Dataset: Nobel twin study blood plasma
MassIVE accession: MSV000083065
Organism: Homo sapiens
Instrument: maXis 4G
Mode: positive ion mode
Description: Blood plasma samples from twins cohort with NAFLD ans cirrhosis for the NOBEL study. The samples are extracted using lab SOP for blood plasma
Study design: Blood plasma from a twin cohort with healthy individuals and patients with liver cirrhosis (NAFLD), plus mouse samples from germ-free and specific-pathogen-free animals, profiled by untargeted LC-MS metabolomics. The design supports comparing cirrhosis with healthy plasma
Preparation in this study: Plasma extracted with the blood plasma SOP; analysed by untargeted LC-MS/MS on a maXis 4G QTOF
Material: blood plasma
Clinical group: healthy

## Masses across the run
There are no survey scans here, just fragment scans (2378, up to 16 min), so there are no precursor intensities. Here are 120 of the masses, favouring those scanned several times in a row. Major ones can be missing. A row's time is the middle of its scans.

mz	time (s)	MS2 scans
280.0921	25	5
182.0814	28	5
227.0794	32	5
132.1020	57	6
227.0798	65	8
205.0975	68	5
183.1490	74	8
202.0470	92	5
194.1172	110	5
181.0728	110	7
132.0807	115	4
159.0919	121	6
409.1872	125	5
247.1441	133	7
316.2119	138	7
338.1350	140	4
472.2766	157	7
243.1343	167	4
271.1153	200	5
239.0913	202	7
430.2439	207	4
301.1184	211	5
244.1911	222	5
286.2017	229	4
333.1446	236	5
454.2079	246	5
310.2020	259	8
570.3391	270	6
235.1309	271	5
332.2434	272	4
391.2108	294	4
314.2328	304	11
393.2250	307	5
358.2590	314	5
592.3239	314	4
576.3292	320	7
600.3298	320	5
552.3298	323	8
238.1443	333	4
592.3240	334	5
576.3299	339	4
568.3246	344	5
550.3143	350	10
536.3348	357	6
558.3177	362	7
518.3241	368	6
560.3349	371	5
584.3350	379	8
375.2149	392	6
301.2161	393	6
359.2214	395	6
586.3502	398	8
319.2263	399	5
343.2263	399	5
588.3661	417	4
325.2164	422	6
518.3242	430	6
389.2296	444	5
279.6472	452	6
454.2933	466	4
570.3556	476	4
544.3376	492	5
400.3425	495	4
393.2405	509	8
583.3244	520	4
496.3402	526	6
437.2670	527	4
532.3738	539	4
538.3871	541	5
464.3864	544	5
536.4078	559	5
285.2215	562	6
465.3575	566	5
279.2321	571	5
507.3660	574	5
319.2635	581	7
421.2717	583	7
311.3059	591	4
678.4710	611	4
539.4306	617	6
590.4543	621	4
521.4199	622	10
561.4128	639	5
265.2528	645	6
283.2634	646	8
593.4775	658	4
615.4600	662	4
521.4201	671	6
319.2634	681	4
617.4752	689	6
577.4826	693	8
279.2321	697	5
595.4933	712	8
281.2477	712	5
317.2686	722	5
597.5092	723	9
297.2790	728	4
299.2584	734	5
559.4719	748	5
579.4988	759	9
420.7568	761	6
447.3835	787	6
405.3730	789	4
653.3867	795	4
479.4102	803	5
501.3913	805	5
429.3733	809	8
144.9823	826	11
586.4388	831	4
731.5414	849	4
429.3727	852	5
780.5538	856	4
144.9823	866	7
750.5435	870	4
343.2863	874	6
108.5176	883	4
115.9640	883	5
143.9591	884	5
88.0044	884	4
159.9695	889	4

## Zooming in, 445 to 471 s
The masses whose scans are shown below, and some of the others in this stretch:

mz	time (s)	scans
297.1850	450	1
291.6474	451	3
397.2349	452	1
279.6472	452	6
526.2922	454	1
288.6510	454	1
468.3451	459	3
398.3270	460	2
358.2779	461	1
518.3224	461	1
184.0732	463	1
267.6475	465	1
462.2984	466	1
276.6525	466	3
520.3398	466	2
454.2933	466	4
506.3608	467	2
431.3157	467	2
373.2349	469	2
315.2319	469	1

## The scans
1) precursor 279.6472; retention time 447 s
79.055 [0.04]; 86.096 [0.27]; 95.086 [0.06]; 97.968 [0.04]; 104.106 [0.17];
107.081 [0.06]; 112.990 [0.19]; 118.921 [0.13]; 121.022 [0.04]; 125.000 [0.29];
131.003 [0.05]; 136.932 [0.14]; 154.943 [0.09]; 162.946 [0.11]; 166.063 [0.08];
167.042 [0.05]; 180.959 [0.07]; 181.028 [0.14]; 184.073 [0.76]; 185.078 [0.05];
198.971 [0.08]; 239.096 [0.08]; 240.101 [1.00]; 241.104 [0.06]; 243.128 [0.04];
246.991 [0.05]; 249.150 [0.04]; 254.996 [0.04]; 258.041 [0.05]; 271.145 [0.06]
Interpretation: No annotation.

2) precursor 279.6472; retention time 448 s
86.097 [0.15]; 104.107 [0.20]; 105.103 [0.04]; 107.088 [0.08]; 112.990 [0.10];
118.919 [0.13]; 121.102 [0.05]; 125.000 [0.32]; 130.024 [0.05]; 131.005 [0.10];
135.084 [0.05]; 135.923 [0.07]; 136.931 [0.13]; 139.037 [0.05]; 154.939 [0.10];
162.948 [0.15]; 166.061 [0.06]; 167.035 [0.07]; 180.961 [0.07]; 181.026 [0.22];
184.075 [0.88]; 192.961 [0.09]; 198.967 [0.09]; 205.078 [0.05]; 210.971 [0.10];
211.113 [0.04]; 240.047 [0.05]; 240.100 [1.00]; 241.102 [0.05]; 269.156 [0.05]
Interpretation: Not annotated.

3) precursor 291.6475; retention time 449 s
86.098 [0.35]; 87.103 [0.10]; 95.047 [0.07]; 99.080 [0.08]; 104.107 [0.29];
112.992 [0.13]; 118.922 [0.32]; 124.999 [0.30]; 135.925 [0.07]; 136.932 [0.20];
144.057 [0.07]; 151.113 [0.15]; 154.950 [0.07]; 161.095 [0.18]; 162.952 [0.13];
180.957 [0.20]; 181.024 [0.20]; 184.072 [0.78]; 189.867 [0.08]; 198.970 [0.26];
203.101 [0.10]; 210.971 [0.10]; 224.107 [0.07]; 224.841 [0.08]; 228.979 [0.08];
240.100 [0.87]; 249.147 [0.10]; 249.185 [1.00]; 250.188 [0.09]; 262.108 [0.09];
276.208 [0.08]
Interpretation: No confident match or formula.

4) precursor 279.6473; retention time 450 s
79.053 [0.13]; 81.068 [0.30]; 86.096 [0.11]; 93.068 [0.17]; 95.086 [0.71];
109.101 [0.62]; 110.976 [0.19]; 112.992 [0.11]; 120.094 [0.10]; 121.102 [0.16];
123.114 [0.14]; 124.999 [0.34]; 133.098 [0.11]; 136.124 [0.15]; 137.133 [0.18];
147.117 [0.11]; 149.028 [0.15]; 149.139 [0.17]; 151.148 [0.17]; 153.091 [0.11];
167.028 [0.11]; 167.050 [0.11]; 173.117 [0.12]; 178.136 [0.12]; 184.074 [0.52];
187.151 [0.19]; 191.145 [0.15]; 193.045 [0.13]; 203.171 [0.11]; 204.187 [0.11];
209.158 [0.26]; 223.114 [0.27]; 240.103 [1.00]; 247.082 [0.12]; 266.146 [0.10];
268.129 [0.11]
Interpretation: No annotation.

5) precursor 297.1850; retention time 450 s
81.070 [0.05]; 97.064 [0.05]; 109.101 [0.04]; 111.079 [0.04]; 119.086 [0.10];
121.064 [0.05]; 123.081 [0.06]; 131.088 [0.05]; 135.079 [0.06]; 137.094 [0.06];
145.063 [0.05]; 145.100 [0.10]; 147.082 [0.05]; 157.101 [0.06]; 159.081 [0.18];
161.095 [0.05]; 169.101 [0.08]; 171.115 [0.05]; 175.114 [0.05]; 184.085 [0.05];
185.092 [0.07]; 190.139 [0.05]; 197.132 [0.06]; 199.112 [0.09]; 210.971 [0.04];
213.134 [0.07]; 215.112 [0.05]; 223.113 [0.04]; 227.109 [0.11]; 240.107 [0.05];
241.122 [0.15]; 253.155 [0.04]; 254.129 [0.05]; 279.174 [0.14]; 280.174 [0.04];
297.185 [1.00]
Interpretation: Precursor loses H2O to 279.174, C4H8 to 241.122. [M+H]+ of C20H24O2; best candidate, uncertain: Exemestane, C=C1CC2C(CCC3(C)C(=O)CCC23)C2(C)C=CC(=O)C=C12.

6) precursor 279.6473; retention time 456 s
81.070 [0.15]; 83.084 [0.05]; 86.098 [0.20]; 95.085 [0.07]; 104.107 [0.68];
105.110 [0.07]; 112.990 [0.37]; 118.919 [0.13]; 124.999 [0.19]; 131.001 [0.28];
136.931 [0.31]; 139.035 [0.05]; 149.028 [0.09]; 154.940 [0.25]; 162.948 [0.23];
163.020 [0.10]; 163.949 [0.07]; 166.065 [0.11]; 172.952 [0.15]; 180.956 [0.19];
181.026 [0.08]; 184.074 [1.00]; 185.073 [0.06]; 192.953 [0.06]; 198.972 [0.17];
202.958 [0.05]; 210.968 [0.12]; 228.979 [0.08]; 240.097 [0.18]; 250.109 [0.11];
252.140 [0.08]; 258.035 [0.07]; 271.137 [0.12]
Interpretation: Not annotated.

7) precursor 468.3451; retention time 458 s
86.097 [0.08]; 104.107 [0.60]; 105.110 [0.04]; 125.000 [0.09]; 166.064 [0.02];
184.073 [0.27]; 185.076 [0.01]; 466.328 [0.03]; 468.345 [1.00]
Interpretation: A weak lead: LPC O-15:0, C23H50NO6P, [M+H]+.

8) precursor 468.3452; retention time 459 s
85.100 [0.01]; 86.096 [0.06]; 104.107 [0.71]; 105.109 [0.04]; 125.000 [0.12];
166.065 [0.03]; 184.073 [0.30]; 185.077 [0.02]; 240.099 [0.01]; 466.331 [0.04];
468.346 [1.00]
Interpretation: Fragments: 184.073 C5H15NO4P+, 125.000 C2H6O4P+, 104.107 C5H14NO+. Probably LPC O-15:0, C23H50NO6P, as [M+H]+.

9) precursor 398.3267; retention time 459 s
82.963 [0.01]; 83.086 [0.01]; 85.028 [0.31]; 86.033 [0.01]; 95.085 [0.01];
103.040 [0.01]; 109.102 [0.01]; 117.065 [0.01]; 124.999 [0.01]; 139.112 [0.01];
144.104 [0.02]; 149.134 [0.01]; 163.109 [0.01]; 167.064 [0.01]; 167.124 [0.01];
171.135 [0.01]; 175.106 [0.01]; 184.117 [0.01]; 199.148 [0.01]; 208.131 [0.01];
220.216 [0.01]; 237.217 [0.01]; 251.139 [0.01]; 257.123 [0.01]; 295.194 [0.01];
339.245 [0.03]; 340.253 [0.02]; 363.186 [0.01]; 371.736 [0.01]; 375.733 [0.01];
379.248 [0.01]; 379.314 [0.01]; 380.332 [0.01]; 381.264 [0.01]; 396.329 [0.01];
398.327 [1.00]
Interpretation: Composition C23H44NO4+; not identified further. Likely class: Fatty Acyls.

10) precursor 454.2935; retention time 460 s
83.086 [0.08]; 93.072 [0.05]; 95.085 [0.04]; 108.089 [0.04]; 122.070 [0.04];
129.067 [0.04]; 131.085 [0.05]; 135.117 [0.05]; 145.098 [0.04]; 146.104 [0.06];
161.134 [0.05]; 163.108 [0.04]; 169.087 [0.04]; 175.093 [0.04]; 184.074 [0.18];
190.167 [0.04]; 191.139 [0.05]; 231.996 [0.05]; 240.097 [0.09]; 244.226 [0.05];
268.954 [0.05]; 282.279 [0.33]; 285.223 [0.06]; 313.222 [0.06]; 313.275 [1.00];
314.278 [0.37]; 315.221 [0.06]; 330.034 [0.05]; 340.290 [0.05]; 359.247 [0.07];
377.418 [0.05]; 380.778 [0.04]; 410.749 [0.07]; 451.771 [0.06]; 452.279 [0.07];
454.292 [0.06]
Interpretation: Precursor loses C2H8NO4P to 313.275. Composition C21H45NO7P+; not identified further.

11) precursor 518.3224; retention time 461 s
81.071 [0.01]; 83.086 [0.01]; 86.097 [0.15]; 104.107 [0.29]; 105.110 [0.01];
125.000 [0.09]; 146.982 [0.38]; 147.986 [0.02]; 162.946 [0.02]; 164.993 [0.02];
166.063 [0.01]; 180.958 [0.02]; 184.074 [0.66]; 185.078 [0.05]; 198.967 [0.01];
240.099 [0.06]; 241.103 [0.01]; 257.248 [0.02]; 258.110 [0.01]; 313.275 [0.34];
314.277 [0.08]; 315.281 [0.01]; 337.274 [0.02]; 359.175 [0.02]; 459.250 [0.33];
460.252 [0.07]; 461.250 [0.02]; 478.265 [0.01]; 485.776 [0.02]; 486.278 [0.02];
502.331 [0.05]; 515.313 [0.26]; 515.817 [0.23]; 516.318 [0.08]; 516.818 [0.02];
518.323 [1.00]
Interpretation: Composition C24H50NNaO7P+; not identified further. Likely class: Glycerophospholipids.

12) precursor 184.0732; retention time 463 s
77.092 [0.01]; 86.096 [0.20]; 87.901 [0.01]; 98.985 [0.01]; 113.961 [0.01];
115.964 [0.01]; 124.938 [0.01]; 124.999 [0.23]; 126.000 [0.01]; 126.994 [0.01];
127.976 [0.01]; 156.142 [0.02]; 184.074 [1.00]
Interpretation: Fragments: 124.999 C2H6O4P+, 86.096 C5H12N+. Composition C5H15NO4P+; not identified further. May be an in-source fragment.

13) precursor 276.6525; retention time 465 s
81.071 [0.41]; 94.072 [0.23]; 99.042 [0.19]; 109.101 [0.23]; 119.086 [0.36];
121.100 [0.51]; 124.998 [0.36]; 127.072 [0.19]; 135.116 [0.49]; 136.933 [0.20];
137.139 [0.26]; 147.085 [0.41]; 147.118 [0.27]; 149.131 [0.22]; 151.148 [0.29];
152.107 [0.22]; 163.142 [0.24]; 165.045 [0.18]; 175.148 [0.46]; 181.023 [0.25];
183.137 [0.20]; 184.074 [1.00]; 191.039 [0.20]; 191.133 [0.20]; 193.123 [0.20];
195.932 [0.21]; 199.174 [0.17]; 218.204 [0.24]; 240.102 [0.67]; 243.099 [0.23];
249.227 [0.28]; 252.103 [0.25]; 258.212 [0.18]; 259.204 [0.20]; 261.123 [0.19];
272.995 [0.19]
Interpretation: Unknown.

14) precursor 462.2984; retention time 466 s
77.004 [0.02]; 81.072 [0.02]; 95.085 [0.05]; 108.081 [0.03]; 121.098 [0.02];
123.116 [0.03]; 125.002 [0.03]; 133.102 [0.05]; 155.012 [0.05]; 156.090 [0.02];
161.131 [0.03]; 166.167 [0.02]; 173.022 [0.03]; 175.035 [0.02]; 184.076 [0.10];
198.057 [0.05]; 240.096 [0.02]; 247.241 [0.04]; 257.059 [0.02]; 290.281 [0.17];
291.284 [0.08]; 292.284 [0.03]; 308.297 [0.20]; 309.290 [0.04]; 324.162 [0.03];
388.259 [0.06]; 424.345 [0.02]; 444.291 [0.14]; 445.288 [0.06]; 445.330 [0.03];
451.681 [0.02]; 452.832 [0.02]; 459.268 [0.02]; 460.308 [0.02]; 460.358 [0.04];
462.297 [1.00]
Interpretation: Composition C23H45NO6P+; not identified further. This scan alone may not settle the call.

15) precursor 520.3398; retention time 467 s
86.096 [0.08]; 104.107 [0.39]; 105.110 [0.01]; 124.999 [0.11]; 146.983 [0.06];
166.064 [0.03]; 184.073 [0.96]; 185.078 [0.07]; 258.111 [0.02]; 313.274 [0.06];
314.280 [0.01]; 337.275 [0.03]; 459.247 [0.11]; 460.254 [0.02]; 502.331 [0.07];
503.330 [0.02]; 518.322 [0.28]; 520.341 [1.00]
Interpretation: C26H51NO7P+; most likely C26H50NO7P as [M+H]+. No structure assigned. Likely class: Glycerophospholipids.

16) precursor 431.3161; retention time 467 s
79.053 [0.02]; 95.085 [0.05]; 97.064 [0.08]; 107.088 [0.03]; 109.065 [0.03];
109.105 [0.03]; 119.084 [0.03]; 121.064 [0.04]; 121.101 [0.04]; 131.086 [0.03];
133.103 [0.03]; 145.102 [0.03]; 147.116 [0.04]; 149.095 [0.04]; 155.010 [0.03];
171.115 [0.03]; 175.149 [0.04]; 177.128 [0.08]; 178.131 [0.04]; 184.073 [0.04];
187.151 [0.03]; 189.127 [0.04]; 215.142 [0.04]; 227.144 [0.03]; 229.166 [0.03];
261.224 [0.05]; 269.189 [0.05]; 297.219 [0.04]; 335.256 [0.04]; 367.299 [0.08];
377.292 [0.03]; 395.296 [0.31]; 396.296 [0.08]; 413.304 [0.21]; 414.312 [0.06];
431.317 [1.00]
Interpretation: Fragments: 413.304 C27H41O3+, 367.299 C26H39O+, 177.128 C12H17O+, 97.064 C6H9O+. Composition C27H43O4+; not identified further. Likely class: Steroids and steroid derivatives.

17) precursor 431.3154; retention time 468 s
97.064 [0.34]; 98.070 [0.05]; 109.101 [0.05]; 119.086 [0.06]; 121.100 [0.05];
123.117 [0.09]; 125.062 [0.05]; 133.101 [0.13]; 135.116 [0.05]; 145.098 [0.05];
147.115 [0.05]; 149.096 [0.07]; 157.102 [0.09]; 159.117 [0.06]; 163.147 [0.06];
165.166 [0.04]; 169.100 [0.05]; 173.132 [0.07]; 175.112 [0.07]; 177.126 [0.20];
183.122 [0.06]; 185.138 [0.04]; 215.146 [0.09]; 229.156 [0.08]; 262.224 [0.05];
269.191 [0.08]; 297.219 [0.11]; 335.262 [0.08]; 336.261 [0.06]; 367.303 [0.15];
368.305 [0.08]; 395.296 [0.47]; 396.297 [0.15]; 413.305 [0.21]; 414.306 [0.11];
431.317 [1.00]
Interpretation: Fragments: 395.296 C27H39O2+, 97.064 C6H9O+. [M+H]+ of C27H42O4: CC(CCCC(C)C1CCC2C3C(O)CC4=CC(=O)CCC4(C)C3CCC12C)C(=O)O, or an isomer much like it. Likely class: Steroids and steroid derivatives.
Ranked candidates for C27H42O4 [M+H]+:
  CC(CCCC(C)C1CCC2C3C(O)CC4=CC(=O)CCC4(C)C3CCC12C)C(=O)O: 47%
  something else: 53%

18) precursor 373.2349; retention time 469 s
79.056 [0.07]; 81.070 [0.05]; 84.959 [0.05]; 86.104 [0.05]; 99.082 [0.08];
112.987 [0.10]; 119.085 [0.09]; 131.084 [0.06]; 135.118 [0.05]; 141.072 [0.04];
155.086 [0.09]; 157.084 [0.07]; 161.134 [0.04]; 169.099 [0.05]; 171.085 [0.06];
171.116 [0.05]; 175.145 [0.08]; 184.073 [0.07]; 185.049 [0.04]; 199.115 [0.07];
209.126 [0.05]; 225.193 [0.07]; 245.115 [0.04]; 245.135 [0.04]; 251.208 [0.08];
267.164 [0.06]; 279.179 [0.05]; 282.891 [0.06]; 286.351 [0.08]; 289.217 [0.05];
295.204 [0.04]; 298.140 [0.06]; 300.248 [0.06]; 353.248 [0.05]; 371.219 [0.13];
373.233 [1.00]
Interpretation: Fragments with one fitting formula: 155.086 C12H11+, 81.070 C6H9+.

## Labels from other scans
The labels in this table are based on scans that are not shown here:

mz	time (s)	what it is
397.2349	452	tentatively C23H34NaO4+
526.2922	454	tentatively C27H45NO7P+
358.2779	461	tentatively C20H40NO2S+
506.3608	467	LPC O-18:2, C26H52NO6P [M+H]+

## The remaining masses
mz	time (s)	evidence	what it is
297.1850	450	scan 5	tentatively Exemestane, C20H24O2 [M+H]+
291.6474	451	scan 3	no label
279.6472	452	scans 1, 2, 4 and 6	no label
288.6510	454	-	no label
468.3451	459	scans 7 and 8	likely LPC O-15:0, C23H50NO6P [M+H]+
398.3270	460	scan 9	C23H44NO4+
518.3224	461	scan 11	C24H50NNaO7P+
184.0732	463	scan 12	C5H15NO4P+
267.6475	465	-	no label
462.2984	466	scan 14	probably C23H45NO6P+
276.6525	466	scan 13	no label
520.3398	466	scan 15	probably C26H50NO7P [M+H]+
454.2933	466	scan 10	probably C21H45NO7P+
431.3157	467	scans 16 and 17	CC(CCCC(C)C1CCC2C3C(O)CC4=CC(=O)CCC4(C)C3CCC12C)C(=O)O or an isomer, C27H42O4 [M+H]+
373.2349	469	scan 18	no label
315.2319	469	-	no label